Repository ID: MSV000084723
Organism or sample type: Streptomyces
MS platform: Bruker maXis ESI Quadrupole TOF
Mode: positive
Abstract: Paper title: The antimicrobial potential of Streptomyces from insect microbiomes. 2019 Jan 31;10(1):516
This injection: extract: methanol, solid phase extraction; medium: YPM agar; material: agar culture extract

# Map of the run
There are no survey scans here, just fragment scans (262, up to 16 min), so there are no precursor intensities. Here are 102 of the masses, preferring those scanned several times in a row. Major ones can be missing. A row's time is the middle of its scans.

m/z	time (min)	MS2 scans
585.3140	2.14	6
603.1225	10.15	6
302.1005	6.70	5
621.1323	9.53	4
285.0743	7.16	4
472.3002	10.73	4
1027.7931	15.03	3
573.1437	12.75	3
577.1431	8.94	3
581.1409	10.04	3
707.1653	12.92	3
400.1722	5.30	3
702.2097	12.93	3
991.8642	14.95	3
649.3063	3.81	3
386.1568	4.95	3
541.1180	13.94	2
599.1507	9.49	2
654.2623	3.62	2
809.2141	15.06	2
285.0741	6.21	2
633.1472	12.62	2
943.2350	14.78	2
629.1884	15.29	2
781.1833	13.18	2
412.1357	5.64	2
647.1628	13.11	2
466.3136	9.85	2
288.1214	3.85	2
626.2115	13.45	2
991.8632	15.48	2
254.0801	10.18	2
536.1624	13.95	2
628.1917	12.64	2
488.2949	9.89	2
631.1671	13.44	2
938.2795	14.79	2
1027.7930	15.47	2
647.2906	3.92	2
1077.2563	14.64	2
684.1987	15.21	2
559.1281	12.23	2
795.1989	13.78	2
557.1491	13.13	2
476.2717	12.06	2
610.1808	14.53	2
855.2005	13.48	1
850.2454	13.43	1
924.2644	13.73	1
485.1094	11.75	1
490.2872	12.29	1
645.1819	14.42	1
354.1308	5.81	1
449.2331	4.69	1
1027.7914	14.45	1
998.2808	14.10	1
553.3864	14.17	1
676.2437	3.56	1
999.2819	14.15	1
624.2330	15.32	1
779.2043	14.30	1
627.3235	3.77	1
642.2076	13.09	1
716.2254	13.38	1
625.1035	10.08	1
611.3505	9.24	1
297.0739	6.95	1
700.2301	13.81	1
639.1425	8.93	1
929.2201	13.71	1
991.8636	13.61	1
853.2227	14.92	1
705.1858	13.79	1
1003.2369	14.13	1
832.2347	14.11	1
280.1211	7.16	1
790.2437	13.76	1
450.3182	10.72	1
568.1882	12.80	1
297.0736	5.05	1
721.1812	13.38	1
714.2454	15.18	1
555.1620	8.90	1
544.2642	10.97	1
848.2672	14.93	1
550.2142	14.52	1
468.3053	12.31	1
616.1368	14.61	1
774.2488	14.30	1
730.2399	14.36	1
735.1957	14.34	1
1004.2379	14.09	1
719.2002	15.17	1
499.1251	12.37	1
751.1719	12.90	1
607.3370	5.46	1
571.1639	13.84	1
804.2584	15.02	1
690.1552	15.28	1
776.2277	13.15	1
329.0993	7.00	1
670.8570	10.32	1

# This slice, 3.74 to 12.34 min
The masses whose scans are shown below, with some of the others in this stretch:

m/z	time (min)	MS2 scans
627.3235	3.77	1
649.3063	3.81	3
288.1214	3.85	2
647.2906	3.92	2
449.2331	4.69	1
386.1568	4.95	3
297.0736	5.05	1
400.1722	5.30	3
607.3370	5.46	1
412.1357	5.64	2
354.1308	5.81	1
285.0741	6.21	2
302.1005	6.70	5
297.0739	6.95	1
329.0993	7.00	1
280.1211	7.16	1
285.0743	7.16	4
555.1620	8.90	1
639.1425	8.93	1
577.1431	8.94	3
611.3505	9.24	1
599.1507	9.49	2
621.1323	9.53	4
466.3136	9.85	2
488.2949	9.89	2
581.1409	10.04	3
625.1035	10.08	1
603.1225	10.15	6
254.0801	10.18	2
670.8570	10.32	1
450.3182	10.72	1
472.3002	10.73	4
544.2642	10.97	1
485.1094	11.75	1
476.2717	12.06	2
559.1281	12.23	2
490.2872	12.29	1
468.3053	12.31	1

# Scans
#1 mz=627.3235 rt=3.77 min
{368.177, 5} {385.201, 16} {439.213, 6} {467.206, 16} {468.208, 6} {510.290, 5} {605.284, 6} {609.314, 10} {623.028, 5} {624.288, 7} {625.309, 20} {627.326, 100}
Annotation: Mass differences fit H2O to 609.314. Formula candidates: C34H47N2O9+, score 0.18.

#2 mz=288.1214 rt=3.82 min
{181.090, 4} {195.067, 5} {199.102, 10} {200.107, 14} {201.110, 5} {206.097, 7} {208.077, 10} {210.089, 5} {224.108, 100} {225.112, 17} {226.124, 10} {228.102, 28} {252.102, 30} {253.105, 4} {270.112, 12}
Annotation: Ion C16H18NO4+, likely [M+H]+ of C16H17NO4; structure open.
Assigned peaks:
- 195.067 C10H11O4+ loss of C6H7N
- 200.107 C13H14NO+ loss of C3H4O3
- 206.097 C15H12N+
- 208.077 C14H10NO+
- 224.108 C15H14NO+ loss of CH2O2 + H2O
- 226.124 C15H16NO+ loss of CH2O3
- 228.102 C14H14NO2+ loss of C2H4O2
- 252.102 C16H14NO2+ loss of 2 H2O
- 270.112 C16H16NO3+ loss of H2O

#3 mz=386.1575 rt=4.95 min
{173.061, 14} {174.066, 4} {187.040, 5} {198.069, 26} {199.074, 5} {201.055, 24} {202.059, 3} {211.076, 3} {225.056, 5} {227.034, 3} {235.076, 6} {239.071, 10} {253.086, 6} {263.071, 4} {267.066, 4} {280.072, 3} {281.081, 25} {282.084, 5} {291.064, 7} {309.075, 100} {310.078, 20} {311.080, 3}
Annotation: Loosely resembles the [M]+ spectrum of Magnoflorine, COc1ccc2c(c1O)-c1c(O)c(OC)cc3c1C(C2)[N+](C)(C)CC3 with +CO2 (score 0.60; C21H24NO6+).

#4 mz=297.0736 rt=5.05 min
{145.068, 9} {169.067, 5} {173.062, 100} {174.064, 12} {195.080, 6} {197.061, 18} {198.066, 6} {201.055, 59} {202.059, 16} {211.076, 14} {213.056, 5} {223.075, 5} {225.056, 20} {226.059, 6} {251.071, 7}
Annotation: Mass differences fit C3H2O3 to 211.076. Formula candidates: C9H17N2O7S+, score 0.23. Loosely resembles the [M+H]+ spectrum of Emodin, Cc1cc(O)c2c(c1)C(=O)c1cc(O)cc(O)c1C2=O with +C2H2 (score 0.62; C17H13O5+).

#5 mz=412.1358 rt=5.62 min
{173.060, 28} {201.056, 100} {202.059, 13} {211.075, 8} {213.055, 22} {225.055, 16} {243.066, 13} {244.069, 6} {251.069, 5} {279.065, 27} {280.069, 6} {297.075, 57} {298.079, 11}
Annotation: Formula candidates: C20H23NNaO7+, score 0.25; C15H27NO10P+, score 0.10.

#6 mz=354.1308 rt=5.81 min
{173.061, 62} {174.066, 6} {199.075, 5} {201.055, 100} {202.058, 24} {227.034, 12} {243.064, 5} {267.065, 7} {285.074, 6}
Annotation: Formula candidates: C18H21NNaO5+, score 0.08.

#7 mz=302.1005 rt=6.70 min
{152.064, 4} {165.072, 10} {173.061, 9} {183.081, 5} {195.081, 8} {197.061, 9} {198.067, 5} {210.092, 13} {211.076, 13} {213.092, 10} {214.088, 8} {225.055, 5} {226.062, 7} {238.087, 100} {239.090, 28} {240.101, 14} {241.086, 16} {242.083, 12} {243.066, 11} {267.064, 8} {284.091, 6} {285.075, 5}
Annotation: Likely metal adduct ion.

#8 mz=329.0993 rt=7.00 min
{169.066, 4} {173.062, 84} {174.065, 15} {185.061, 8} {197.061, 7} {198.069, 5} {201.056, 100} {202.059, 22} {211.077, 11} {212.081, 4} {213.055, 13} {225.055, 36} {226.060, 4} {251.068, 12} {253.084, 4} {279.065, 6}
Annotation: Formula candidates: C16H18NaO6+, score 0.17.

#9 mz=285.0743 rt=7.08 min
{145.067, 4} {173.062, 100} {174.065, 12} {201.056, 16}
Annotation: No annotation.

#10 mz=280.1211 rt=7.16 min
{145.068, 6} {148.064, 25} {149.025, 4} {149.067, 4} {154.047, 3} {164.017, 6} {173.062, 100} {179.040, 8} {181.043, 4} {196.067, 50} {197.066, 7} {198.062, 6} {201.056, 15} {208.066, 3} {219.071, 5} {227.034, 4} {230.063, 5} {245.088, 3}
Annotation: Ion C12H18N5OS+, likely [M+H]+ of C12H17N5OS; structure open. This scan alone may not settle the call.
Assigned peaks:
- 145.068 C7H13OS+
- 164.017 C8H6NOS+
- 196.067 C7H10N5S+ loss of C5H8O
- 219.071 C10H11N4S+ loss of C2H7NO

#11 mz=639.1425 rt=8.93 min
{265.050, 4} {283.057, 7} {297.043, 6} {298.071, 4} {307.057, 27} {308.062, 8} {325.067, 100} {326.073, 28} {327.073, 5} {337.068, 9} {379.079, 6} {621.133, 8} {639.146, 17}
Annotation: Formula candidates: C30H27N2O14+, score 0.27.

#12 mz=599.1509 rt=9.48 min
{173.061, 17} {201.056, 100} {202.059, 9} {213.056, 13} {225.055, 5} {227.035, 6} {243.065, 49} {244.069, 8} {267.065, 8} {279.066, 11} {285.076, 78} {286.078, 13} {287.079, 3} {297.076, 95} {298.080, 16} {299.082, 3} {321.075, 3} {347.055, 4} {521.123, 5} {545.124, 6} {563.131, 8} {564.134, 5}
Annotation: Formula candidates: C26H32O14P+, score 0.14.

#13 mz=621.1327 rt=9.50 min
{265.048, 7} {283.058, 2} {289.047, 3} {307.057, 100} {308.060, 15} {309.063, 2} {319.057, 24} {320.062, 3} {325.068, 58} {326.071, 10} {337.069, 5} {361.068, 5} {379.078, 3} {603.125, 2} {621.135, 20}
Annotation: Formula candidates: C35H25O11+, score 0.49; C30H25N2O13+, score 0.25.

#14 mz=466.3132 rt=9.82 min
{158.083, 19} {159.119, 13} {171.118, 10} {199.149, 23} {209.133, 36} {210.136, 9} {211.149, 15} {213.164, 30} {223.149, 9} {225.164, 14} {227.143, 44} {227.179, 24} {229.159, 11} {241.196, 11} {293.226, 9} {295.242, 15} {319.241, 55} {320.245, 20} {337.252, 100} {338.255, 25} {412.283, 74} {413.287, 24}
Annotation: [M+H]+ of C26H43NO6. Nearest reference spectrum glycocholic acid, C(=O)(O)CNC(=O)CCC(C)C1CCC2C3C(O)CC4CC(O)CCC4(C)C3CC(O)C12C; the fit is partial, so an isomer is as likely. Belongs to Steroids and steroid derivatives.
Assigned peaks:
- 158.083 C7H12NO3+
- 159.119 C12H15+
- 171.118 C13H15+
- 199.149 C15H19+
- 209.133 C16H17+
- 211.149 C16H19+
- 213.164 C16H21+
- 223.149 C17H19+
- 225.164 C17H21+
- 227.143 C16H19O+
- 227.179 C17H23+
- 229.159 C16H21O+
- 241.196 C18H25+
- 319.241 C24H31+
- 337.252 C24H33O+
- 412.283 C26H38NO3+ loss of 3 H2O

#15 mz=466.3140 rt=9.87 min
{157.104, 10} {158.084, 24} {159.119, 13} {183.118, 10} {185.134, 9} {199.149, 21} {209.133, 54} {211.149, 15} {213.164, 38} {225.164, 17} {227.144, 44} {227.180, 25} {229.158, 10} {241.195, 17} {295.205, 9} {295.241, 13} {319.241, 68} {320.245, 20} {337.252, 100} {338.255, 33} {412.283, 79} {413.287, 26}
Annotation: C26H43NO6, [M+H]+: glycocholic acid or an isomer (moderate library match). CC(CCC(=O)NCC(=O)O)C1CCC2C3C(O)CC4CC(O)CCC4(C)C3CC(O)C12C. Class: Lipids and lipid-like molecules > Steroids and steroid derivatives.
Assigned peaks:
- 157.104 C12H13+
- 159.119 C12H15+
- 183.118 C14H15+
- 185.134 C14H17+
- 199.149 C15H19+
- 209.133 C16H17+
- 211.149 C16H19+
- 213.164 C16H21+
- 225.164 C17H21+
- 227.144 C16H19O+
- 227.180 C17H23+
- 229.158 C16H21O+
- 241.195 C18H25+
- 319.241 C24H31+
- 337.252 C24H33O+
- 412.283 C26H38NO3+ loss of 3 H2O

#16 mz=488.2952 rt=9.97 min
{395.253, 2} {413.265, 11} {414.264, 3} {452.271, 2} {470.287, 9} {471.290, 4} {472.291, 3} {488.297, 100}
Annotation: Comes out with scan 14, and the two masses fit one molecule, C26H43NO6, as [M+H]+ there and [M+Na]+ here. Likely glycocholic acid, CC(CCC(=O)NCC(=O)O)C1CCC2C3C(O)CC4CC(O)CCC4(C)C3CC(O)C12C or a close isomer (C26H43NO6, [M+Na]+).
Possible structures for C26H43NO6 [M+Na]+ (probability):
- 39% glycocholic acid, CC(CCC(=O)NCC(=O)O)C1CCC2C3C(O)CC4CC(O)CCC4(C)C3CC(O)C12C
- 11% CC(CCC(=O)NCC(=O)O)C1CCC2C3CC(O)C4CC(O)CCC4(C)C3CC(O)C12C
- 5% CC(CCC(=O)NCC(=O)O)C1CCC2C3(O)CCC4CC(O)CCC4(C)C3CC(O)C12C
- 45% not listed
Assigned peaks:
- 395.253 C24H36NaO3+ loss of C2H7NO3
- 413.265 C24H38NaO4+ loss of C2H5NO2
- 470.287 C26H41NNaO5+ loss of H2O
- 488.297 precursor

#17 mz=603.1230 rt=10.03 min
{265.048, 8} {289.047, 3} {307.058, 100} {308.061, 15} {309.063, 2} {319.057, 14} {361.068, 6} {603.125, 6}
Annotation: [M+Na]+ of C33H24O10; best candidate, uncertain: Cc1cc(=O)c2c(Cc3cc(O)c(Cc4c(O)cc(Cc5cccc6oc(C)cc(=O)c56)oc4=O)c(=O)o3)cccc2o1. Another ion of the same compound would help confirm this.

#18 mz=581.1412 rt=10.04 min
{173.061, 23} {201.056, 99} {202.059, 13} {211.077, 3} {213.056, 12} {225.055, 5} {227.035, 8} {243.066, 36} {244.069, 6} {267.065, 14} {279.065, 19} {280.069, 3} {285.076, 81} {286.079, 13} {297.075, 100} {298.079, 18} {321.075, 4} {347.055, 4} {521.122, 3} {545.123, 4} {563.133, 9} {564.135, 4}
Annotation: [M+H]+ of C33H24O10; best candidate, uncertain: Cc1cc(=O)c2c(Cc3cc(O)c(Cc4c(O)cc(Cc5cccc6oc(C)cc(=O)c56)oc4=O)c(=O)o3)cccc2o1.
Possible structures (probability):
- 65% Cc1cc(=O)c2c(Cc3cc(O)c(Cc4c(O)cc(Cc5cccc6oc(C)cc(=O)c56)oc4=O)c(=O)o3)cccc2o1 as [M+H]+
- 9% Cc1cc(=O)c2c(Cc3cc(O)c(Cc4c(O)cc(Cc5cccc6c5C(=O)CC(C)(O)O6)oc4=O)c(=O)o3)cccc2o1 as [M+H-H2O]+
- 26% not listed
Assigned peaks:
- 173.061 C11H9O2+
- 201.056 C12H9O3+
- 213.056 C13H9O3+
- 225.055 C14H9O3+
- 227.035 C13H7O4+
- 243.066 C14H11O4+
- 267.065 C16H11O4+
- 279.065 C17H11O4+
- 285.076 C16H13O5+
- 297.075 C17H13O5+
- 563.133 C33H23O9+ loss of H2O

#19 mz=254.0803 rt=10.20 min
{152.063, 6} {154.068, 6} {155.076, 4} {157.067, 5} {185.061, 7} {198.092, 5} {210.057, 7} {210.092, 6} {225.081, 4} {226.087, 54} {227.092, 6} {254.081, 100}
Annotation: Ion formula C15H12NO3+; adduct and structure open.
Assigned peaks:
- 185.061 C12H9O2+ loss of C3H3NO
- 198.092 C13H12NO+ loss of C2O2
- 210.057 C13H8NO2+ loss of C2H4O
- 210.092 C14H12NO+ loss of CO2
- 226.087 C14H12NO2+ loss of CO
- 254.081 precursor

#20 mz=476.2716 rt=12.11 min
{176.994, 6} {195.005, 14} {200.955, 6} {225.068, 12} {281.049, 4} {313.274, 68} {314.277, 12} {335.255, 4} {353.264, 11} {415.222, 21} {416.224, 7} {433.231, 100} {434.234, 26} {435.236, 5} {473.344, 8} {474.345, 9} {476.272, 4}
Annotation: C21H44NO7P, [M+Na]+: LPE 16:0 or an isomer (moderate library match). Compound class: lysophosphatidylethanolamine.
Assigned peaks:
- 313.274 C19H37O3+
- 335.255 C19H36NaO3+
- 353.264 C19H38NaO4+
- 415.222 C19H37NaO6P+ loss of C2H7NO
- 433.231 C19H39NaO7P+ loss of C2H5N
- 476.272 precursor

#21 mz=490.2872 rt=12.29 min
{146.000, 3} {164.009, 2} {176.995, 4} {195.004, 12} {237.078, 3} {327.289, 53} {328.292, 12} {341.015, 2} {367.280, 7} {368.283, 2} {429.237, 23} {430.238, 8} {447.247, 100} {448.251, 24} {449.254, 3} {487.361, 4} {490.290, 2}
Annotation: Lipid LPE 17:0 (C22H46NO7P, [M+Na]+); chains and positions are not fixed.
Assigned peaks:
- 327.289 C20H39O3+
- 367.280 C20H40NaO4+
- 429.237 C20H39NaO6P+ loss of C2H7NO
- 447.247 C20H41NaO7P+ loss of C2H5N
- 490.290 precursor

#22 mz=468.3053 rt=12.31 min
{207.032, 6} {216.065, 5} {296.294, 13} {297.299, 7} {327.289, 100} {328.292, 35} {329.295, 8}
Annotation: Elutes with scan 21, and together they fit one molecule, C22H46NO7P, as [M+Na]+ there and [M+H]+ here. lysophosphatidylethanolamine; LPE 17:0; C22H46NO7P; [M+H]+.
Assigned peaks:
- 296.294 C19H38NO+
- 327.289 C20H39O3+

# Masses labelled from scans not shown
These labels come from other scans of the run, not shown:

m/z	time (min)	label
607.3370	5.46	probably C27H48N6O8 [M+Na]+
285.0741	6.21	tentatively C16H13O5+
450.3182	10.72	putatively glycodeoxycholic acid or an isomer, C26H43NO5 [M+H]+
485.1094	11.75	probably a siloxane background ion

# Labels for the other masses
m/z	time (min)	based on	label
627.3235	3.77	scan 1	unknown
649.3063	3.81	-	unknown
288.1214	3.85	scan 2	probably C16H17NO4 [M+H]+
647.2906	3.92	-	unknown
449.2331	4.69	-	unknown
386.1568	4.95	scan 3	unknown
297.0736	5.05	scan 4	unknown
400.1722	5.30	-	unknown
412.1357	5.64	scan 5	unknown
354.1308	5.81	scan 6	unknown
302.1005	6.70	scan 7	probably a metal adduct ion
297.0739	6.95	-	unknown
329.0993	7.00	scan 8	unknown
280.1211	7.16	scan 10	probably C12H17N5OS [M+H]+
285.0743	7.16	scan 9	unknown
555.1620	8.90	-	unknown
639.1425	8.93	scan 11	unknown
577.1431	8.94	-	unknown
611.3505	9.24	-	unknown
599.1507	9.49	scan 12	unknown
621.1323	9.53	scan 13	unknown
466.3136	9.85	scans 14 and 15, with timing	probably [M+H]+ of the molecule that gives 488.2949 (likely glycocholic acid or an isomer)
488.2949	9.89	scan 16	likely glycocholic acid or an isomer, C26H43NO6 [M+Na]+
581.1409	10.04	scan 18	tentatively Cc1cc(=O)c2c(Cc3cc(O)c(Cc4c(O)cc(Cc5cccc6oc(C)cc(=O)c56)oc4=O)c(=O)o3)cccc2o1, C33H24O10 [M+H]+
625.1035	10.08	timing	probably [M+2Na-H]+ of the molecule that gives 581.1409 (C33H24O10)
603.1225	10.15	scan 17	tentatively Cc1cc(=O)c2c(Cc3cc(O)c(Cc4c(O)cc(Cc5cccc6oc(C)cc(=O)c56)oc4=O)c(=O)o3)cccc2o1, C33H24O10 [M+Na]+
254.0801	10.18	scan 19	C15H12NO3+
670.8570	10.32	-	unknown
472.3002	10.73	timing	probably [M+Na]+ of the molecule that gives 450.3182 (putatively glycodeoxycholic acid or an isomer)
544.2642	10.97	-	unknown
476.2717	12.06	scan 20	tentatively LPE 16:0 or an isomer, C21H44NO7P [M+Na]+
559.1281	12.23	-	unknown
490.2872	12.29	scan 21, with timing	probably [M+Na]+ of the molecule that gives 468.3053 (LPE 17:0)
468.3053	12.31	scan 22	LPE 17:0, C22H46NO7P [M+H]+

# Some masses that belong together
- At 9.89 min, 2 masses probably come from one molecule, likely glycocholic acid or an isomer (C26H43NO6): 488.2949 [M+Na]+ and 466.3136 [M+H]+.
- At 10.04 min, 2 masses probably come from one molecule, tentatively Cc1cc(=O)c2c(Cc3cc(O)c(Cc4c(O)cc(Cc5cccc6oc(C)cc(=O)c56)oc4=O)c(=O)o3)cccc2o1 (C33H24O10): 581.1409 [M+H]+ and 625.1035 [M+2Na-H]+.
- At 10.72 min, 2 masses probably come from one molecule, putatively glycodeoxycholic acid or an isomer (C26H43NO5): 450.3182 [M+H]+ and 472.3002 [M+Na]+.
- At 12.31 min, 2 masses probably come from one molecule, LPE 17:0 (C22H46NO7P): 468.3053 [M+H]+ and 490.2872 [M+Na]+.